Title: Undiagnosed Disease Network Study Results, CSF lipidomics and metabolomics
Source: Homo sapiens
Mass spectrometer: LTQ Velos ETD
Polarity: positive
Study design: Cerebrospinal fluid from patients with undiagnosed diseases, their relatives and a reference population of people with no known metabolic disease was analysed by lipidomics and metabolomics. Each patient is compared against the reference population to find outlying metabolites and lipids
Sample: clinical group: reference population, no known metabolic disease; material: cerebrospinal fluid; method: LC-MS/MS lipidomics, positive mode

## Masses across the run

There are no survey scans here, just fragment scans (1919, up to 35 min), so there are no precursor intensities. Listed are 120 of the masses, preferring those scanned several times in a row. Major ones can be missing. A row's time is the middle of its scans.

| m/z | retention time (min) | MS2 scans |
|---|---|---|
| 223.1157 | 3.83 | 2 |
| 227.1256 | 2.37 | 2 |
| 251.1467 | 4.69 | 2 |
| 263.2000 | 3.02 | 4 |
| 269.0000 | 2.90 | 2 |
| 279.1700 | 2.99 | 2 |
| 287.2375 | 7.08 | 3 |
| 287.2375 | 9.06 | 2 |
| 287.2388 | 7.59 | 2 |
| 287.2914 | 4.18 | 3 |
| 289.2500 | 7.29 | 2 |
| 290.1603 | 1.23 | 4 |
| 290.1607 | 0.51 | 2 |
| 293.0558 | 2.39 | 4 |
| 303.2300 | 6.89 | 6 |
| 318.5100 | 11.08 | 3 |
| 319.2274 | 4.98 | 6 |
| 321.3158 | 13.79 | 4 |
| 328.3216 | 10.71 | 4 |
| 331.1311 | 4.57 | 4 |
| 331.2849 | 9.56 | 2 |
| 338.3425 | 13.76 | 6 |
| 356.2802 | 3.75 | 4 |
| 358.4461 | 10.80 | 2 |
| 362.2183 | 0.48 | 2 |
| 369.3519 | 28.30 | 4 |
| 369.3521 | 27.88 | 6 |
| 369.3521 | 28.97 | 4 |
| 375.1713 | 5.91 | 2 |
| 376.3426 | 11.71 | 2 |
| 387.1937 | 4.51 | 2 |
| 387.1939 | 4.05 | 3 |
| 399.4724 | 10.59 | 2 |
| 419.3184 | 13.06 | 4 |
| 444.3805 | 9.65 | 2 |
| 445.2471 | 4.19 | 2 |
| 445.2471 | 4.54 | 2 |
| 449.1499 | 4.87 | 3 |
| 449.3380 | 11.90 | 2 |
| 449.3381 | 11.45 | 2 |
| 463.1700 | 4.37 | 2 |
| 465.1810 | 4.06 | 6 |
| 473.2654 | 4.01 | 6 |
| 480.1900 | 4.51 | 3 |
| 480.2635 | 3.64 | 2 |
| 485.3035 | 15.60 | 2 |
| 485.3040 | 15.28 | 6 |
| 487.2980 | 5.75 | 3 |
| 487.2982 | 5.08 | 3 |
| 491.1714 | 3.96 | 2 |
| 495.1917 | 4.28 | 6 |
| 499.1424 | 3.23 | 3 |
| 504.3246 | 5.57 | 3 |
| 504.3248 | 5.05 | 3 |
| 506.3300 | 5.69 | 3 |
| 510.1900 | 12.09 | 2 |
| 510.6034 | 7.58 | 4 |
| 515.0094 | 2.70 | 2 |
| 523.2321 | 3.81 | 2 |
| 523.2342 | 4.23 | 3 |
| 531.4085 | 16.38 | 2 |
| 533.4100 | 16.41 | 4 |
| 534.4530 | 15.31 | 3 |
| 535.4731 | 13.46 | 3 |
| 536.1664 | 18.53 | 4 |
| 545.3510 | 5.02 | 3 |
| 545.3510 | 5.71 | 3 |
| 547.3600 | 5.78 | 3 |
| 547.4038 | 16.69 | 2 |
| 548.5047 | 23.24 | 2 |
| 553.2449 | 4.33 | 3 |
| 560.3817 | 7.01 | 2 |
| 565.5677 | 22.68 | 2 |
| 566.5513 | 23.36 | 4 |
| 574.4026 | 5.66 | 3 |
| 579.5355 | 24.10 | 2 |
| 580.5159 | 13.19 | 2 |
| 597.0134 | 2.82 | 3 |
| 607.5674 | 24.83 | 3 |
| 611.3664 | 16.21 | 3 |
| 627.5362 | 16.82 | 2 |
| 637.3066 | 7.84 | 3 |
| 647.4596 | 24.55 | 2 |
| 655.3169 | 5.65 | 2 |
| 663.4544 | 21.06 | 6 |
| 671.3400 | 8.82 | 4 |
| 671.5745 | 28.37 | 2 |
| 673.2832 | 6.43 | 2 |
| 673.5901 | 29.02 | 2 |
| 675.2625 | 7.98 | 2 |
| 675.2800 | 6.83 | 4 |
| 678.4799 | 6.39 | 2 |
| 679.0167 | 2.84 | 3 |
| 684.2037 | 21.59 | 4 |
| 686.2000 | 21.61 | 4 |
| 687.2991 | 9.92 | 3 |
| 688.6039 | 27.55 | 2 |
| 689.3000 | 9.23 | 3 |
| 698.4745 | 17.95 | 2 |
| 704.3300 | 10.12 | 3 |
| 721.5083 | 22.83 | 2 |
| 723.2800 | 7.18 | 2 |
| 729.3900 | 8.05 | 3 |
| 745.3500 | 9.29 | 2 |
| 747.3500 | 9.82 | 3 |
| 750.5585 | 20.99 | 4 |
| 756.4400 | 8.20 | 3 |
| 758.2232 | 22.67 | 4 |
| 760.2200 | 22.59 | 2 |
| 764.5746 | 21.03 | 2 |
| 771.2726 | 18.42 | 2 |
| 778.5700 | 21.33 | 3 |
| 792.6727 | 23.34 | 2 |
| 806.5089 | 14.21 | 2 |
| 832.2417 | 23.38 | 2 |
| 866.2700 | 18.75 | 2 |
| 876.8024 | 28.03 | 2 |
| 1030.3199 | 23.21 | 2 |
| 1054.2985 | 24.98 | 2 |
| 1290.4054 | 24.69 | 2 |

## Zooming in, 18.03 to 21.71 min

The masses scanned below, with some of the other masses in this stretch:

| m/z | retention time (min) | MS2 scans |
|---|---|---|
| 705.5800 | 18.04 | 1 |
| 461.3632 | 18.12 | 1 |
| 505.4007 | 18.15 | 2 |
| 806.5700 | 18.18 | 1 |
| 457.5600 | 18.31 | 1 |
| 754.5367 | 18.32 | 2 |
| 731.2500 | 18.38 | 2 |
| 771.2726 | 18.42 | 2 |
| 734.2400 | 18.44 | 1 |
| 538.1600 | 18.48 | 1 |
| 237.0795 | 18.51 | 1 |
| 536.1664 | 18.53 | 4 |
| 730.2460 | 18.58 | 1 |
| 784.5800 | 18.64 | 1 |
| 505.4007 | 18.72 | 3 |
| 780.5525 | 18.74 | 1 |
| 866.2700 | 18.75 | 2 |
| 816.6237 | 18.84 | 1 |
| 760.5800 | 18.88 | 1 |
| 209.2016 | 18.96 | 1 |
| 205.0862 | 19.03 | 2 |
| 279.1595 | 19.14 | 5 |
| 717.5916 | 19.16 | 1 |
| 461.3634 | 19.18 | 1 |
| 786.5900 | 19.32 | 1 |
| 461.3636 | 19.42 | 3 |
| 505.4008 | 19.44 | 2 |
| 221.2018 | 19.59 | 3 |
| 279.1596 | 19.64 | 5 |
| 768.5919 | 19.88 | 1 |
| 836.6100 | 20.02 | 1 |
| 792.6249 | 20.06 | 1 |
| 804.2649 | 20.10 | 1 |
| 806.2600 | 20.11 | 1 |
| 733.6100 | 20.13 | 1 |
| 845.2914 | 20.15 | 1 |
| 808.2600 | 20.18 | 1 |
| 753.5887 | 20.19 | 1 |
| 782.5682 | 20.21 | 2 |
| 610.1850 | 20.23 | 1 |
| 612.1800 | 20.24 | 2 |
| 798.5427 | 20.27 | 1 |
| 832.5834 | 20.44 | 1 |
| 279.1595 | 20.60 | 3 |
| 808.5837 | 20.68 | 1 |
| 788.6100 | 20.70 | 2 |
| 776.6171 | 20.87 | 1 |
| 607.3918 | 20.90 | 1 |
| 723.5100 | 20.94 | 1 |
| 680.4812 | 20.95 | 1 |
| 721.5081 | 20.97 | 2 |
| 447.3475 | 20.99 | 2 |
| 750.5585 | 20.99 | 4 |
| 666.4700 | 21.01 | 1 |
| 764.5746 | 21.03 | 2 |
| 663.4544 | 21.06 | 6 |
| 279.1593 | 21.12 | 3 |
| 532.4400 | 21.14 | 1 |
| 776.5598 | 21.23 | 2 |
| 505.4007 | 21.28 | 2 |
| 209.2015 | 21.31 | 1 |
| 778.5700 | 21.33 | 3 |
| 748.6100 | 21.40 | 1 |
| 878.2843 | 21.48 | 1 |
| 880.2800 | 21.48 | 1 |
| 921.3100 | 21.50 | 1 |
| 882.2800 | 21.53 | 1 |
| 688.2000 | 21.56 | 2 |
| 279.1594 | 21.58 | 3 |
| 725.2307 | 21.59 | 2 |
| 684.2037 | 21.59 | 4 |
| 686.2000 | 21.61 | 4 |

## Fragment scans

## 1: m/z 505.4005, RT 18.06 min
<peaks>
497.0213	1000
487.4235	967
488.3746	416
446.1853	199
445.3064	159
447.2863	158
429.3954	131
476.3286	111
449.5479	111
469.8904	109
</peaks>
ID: Best ion formula, uncertain: C30H53N2O4+.

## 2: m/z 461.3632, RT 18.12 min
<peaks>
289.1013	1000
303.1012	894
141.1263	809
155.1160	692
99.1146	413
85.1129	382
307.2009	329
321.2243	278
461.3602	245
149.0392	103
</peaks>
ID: Best ion formula, uncertain: C29H49O4+. A better scan would help confirm this. Some main peaks are unassigned, so the spectrum may be mixed.

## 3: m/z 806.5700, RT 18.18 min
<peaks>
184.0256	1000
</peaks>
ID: Best ion formula, uncertain: C46H81NO8P+. A better scan would help confirm this.

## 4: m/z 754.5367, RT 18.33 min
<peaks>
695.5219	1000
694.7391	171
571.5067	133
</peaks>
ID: Best ion formula, uncertain: C40H78NNaO8P+.

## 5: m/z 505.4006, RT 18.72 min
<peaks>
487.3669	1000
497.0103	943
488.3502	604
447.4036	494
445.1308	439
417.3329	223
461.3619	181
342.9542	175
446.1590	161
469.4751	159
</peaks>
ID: Best ion formula, uncertain: C30H53N2O4+.

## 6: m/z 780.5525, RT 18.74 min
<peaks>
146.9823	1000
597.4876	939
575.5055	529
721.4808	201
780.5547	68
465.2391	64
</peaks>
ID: C42H80NNaO8P+; most likely C42H80NO8P as [M+Na]+. No structure assigned. Class: Glycerophospholipids.
Assigned peaks: 780.5547: precursor; 721.4808: C39H71NaO8P+ loss of C3H9N; 575.5055: C37H67O4+; 465.2391: C23H39NaO6P+; 146.9823: C2H5NaO4P+

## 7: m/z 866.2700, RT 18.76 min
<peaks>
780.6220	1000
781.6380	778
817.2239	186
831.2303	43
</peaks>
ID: Likely siloxane background ion. A better scan would help confirm this.

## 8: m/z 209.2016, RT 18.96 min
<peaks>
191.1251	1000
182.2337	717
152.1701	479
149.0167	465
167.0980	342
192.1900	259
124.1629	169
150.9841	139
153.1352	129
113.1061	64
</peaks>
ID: Composition C13H25N2+; not identified further. A better scan would help confirm this.

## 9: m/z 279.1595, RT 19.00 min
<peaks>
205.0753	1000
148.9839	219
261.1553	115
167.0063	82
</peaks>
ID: Composition C16H23O4+; not identified further. A better scan would help confirm this. Some main peaks are unassigned, so the spectrum may be mixed.

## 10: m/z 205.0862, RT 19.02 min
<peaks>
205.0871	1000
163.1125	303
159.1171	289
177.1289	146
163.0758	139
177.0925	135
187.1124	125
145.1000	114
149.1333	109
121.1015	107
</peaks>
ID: Best ion formula, uncertain: C12H13O3+. A better scan would help confirm this.

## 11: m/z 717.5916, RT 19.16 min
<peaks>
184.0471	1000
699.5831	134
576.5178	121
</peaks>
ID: Composition C40H82N2O6P+; not identified further. A better scan would help confirm this.

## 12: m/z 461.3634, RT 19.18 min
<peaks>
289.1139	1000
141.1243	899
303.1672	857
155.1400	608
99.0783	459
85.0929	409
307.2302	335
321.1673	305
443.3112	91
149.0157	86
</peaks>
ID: Composition C29H49O4+; not identified further. A better scan would help confirm this. Some main peaks are unassigned, so the spectrum may be mixed.

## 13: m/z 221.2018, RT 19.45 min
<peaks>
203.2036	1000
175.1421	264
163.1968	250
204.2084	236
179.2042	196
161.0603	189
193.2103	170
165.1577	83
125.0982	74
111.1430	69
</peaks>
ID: Best ion formula, uncertain: C14H25N2+. A better scan would help confirm this.

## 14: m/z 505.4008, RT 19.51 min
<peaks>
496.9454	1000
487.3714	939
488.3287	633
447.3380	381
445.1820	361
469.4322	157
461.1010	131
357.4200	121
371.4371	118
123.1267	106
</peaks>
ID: Best ion formula, uncertain: C30H53N2O4+. A better scan would help confirm this.

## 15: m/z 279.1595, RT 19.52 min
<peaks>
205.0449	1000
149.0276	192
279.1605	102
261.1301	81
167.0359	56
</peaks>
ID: Composition C16H23O4+; not identified further. A better scan would help confirm this. Some main peaks are unassigned, so the spectrum may be mixed.

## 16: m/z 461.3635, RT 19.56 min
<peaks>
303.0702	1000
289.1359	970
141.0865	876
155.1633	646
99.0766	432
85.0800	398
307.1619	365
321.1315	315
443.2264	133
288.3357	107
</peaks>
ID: Composition C29H49O4+; not identified further. A better scan would help confirm this. Some main peaks are unassigned, so the spectrum may be mixed.

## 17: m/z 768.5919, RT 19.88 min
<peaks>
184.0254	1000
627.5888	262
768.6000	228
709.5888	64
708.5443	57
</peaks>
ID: Best ion formula, uncertain: C44H83NO7P+. A better scan would help confirm this.

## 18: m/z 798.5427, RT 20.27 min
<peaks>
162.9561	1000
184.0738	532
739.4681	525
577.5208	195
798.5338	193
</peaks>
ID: C42H82KNO8P+; most likely C42H82NO8P as [M+K]+. No structure assigned. Class: Glycerophospholipids.
Assigned peaks: 798.5338: precursor; 739.4681: C39H73KO8P+ loss of C3H9N; 577.5208: C37H69O4+; 162.9561: C2H5KO4P+

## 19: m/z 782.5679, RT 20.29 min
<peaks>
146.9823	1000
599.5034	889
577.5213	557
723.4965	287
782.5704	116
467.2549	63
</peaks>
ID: Elutes with scan 18, and the two masses fit one molecule, C42H82NO8P, as [M+K]+ there and [M+Na]+ here. Lipid PC 34:1 (C42H82NO8P, [M+Na]+); chains and positions are not fixed.
Assigned peaks: 782.5704: precursor; 723.4965: C39H73NaO8P+ loss of C3H9N; 577.5213: C37H69O4+; 467.2549: C23H41NaO6P+; 146.9823: C2H5NaO4P+

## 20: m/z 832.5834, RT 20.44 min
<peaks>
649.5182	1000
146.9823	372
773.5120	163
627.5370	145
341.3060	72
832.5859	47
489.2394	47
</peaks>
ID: Tentatively the lipid PC 38:4 (C46H84NO8P, [M+Na]+).
Assigned peaks: 832.5859: precursor; 773.5120: C43H75NaO8P+ loss of C3H9N; 627.5370: C41H71O4+; 489.2394: C25H39NaO6P+; 341.3060: C21H41O3+; 146.9823: C2H5NaO4P+

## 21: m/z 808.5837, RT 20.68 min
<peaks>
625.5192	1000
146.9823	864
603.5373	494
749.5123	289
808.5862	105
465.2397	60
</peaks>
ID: Best ion formula, uncertain: C44H84NNaO8P+. Class: Glycerophospholipids.
Assigned peaks: 808.5862: precursor; 749.5123: C41H75NaO8P+ loss of C3H9N; 603.5373: C39H71O4+; 465.2397: C23H39NaO6P+; 146.9823: C2H5NaO4P+

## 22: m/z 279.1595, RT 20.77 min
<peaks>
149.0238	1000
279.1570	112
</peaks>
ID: C16H23O4+; most likely C16H22O4 as [M+H]+. No structure assigned. Class: Benzene and substituted derivatives. A better scan would help confirm this.
Assigned peaks: 279.1570: precursor; 149.0238: C8H5O3+
Structure candidates for C16H22O4 [M+H]+, most likely first: Octyl hydrogen phthalate, CCCCCCCCOC(=O)c1ccccc1C(=O)O (0.18); Dibutyl phthalate, CCCCOC(=O)c1ccccc1C(=O)OCCCC (0.05); Diisobutyl phthalate, CC(C)COC(=O)c1ccccc1C(=O)OCC(C)C (0.05); something else (0.72)

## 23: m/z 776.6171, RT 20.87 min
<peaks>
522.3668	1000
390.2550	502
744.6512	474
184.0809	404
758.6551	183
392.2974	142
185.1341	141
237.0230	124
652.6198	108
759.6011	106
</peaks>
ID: Best ion formula, uncertain: C43H87NO8P+. A better scan would help confirm this.

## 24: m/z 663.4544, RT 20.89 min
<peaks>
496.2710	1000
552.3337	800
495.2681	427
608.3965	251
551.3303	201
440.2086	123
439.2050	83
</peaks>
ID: Likely Tris(2,4-di-tert-butylphenyl)phosphate, CC(C)(C)c1ccc(OP(=O)(Oc2ccc(C(C)(C)C)cc2C(C)(C)C)Oc2ccc(C(C)(C)C)cc2C(C)(C)C)c(C(C)(C)C)c1 (C42H63O4P, [M+H]+).

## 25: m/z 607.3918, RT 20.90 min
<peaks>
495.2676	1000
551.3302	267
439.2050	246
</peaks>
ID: C38H56O4P+; most likely C38H55O4P as [M+H]+. No structure assigned. Class: Organic phosphoric acids and derivatives.
Assigned peaks: 551.3302: C34H48O4P+ loss of C4H8; 495.2676: C30H40O4P+; 439.2050: C26H32O4P+
Structure candidates for C38H55O4P [M+H]+, most likely first: CC(C)(C)c1ccc(OP(=O)(Oc2ccc(C(C)(C)C)cc2C(C)(C)C)Oc2ccc(C(C)(C)C)cc2C(C)(C)C)cc1 (in silico) (0.16); (2-tert-butylphenyl) bis(2,4-ditert-butylphenyl) phosphate, CC(C)(C)c1ccc(OP(=O)(Oc2ccccc2C(C)(C)C)Oc2ccc(C(C)(C)C)cc2C(C)(C)C)c(C(C)(C)C)c1 (0.04); something else (0.80)

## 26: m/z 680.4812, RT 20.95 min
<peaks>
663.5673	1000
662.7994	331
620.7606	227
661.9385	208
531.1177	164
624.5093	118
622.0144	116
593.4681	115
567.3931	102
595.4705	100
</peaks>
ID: Best ion formula, uncertain: C42H67NO4P+. Another ion of the same compound would help confirm this.

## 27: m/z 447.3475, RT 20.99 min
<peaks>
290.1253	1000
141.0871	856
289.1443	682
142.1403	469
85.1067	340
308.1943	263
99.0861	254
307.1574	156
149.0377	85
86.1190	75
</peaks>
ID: Best ion formula, uncertain: C28H47O4+. A better scan would help confirm this. Some main peaks are unassigned, so the spectrum may be mixed.

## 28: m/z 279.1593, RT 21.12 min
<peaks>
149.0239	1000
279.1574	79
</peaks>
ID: C16H23O4+; most likely C16H22O4 as [M+H]+. No structure assigned. Class: Benzene and substituted derivatives. A better scan would help confirm this.
Assigned peaks: 279.1574: precursor; 149.0239: C8H5O3+
Structure candidates for C16H22O4 [M+H]+, most likely first: Dibutyl phthalate, CCCCOC(=O)c1ccccc1C(=O)OCCCC (0.47); Diisobutyl phthalate, CC(C)COC(=O)c1ccccc1C(=O)OCC(C)C (0.05); Octyl hydrogen phthalate, CCCCCCCCOC(=O)c1ccccc1C(=O)O (0.04); something else (0.44)

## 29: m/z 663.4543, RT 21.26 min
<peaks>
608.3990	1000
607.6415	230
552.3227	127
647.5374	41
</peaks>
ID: Likely Tris(2,4-di-tert-butylphenyl)phosphate, CC(C)(C)c1ccc(OP(=O)(Oc2ccc(C(C)(C)C)cc2C(C)(C)C)Oc2ccc(C(C)(C)C)cc2C(C)(C)C)c(C(C)(C)C)c1 (C42H63O4P, [M+H]+). A better scan would help confirm this.
Assigned peaks: 608.3990: C38H57O4P+•
Structure candidates for C42H63O4P [M+H]+, most likely first: Tris(2,4-di-tert-butylphenyl)phosphate, CC(C)(C)c1ccc(OP(=O)(Oc2ccc(C(C)(C)C)cc2C(C)(C)C)Oc2ccc(C(C)(C)C)cc2C(C)(C)C)c(C(C)(C)C)c1 (0.78); something else (0.22)

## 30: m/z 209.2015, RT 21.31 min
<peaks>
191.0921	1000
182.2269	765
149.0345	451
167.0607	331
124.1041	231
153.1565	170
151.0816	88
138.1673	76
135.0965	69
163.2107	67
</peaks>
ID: Composition C13H25N2+; not identified further. A better scan would help confirm this.

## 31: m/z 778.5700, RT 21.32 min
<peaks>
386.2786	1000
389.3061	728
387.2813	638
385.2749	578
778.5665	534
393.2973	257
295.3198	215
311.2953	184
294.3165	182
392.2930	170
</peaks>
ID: No confident match or formula.

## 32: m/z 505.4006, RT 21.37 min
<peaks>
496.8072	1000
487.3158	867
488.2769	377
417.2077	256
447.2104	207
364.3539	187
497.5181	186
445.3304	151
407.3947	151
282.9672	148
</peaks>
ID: Best ion formula, uncertain: C30H53N2O4+. A better scan would help confirm this.

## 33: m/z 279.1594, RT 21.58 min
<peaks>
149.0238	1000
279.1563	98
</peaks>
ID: Tentatively Dibutyl phthalate, CCCCOC(=O)c1ccccc1C(=O)OCCCC or a related isomer (C16H22O4, [M+H]+). Class: Benzene and substituted derivatives.
Assigned peaks: 149.0238: C8H5O3+

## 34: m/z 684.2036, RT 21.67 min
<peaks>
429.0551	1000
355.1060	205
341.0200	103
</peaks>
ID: Likely siloxane background ion. A better scan would help confirm this.

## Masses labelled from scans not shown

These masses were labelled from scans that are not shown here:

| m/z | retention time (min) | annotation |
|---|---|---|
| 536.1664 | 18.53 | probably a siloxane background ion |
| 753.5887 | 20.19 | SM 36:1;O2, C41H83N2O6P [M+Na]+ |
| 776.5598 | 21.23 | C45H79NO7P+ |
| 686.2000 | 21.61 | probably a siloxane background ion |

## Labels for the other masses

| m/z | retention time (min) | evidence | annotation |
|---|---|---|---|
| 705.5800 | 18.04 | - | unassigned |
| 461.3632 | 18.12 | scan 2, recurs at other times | tentatively C29H49O4+ (the spectrum may be mixed) (perhaps background, or a peak's tail) |
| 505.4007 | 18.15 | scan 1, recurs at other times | tentatively C30H53N2O4+ (perhaps background, or a peak's tail) |
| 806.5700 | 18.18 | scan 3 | tentatively C46H81NO8P+ |
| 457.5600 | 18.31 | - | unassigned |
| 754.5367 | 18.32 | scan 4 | tentatively C40H78NNaO8P+ |
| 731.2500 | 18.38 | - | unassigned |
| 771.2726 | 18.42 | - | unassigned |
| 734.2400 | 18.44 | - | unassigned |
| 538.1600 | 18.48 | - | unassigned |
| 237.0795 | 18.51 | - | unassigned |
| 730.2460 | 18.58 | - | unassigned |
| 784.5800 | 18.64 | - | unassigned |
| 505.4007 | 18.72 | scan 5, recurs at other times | tentatively C30H53N2O4+ (perhaps background, or a peak's tail) |
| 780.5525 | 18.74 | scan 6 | probably C42H80NO8P [M+Na]+ |
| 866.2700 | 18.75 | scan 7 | probably a siloxane background ion |
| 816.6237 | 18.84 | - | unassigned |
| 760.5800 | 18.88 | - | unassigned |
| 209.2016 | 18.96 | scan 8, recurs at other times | probably C13H25N2+ (perhaps background, or a peak's tail) |
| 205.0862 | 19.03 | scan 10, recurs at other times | tentatively C12H13O3+ (perhaps background, or a peak's tail) |
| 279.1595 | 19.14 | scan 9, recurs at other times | probably C16H23O4+ (the spectrum may be mixed) (perhaps background, or a peak's tail) |
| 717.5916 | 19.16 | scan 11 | probably C40H82N2O6P+ |
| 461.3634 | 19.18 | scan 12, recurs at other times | probably C29H49O4+ (the spectrum may be mixed) (perhaps background, or a peak's tail) |
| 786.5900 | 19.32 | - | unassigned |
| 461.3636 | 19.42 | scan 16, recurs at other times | probably C29H49O4+ (the spectrum may be mixed) (perhaps background, or a peak's tail) |
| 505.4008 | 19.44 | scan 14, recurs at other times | tentatively C30H53N2O4+ (perhaps background, or a peak's tail) |
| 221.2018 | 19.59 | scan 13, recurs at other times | tentatively C14H25N2+ (perhaps background, or a peak's tail) |
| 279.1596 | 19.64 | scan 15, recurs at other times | probably C16H23O4+ (the spectrum may be mixed) (perhaps background, or a peak's tail) |
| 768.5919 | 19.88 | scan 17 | tentatively C44H83NO7P+ |
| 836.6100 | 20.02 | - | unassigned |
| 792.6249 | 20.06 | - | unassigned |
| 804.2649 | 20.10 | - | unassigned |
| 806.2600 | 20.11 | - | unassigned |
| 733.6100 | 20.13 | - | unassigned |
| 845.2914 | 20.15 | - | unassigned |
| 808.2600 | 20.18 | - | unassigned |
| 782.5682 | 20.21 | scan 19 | PC 34:1, C42H82NO8P [M+Na]+ |
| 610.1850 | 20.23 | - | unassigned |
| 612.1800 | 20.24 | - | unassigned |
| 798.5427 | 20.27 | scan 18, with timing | probably [M+K]+ of the molecule that gives 782.5682 (PC 34:1) |
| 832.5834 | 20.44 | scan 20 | tentatively PC 38:4, C46H84NO8P [M+Na]+ |
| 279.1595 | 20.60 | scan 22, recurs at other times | probably C16H22O4 [M+H]+ (perhaps background, or a peak's tail) |
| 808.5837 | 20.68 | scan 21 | tentatively C44H84NNaO8P+ |
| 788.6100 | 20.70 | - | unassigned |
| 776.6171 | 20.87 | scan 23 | tentatively C43H87NO8P+ |
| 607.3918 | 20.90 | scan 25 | probably C38H55O4P [M+H]+ |
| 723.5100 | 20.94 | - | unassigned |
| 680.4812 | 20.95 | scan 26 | tentatively C42H67NO4P+ |
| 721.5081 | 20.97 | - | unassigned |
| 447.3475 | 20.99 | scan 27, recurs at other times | tentatively C28H47O4+ (the spectrum may be mixed) (perhaps background, or a peak's tail) |
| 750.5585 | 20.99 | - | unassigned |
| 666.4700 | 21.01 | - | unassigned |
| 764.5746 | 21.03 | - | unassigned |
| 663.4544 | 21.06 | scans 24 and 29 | likely Tris(2,4-di-tert-butylphenyl)phosphate, C42H63O4P [M+H]+, usually a lab contaminant |
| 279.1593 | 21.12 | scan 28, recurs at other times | probably C16H22O4 [M+H]+ (perhaps background, or a peak's tail) |
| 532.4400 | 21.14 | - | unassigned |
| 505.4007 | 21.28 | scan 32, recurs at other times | tentatively C30H53N2O4+ (perhaps background, or a peak's tail) |
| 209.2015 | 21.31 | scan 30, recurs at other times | probably C13H25N2+ (perhaps background, or a peak's tail) |
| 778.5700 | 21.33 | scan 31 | unassigned |
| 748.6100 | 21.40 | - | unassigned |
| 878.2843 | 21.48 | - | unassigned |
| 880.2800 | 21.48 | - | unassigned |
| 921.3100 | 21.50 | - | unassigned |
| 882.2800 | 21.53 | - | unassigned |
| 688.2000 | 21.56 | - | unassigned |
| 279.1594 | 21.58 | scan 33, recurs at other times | tentatively Dibutyl phthalate or an isomer, C16H22O4 [M+H]+, usually a lab contaminant (perhaps background, or a peak's tail) |
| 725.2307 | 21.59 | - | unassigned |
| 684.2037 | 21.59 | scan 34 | probably a siloxane background ion |

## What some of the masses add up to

- At 20.21 min, 2 masses probably come from one molecule, PC 34:1 (C42H82NO8P): 782.5682 [M+Na]+ and 798.5427 [M+K]+.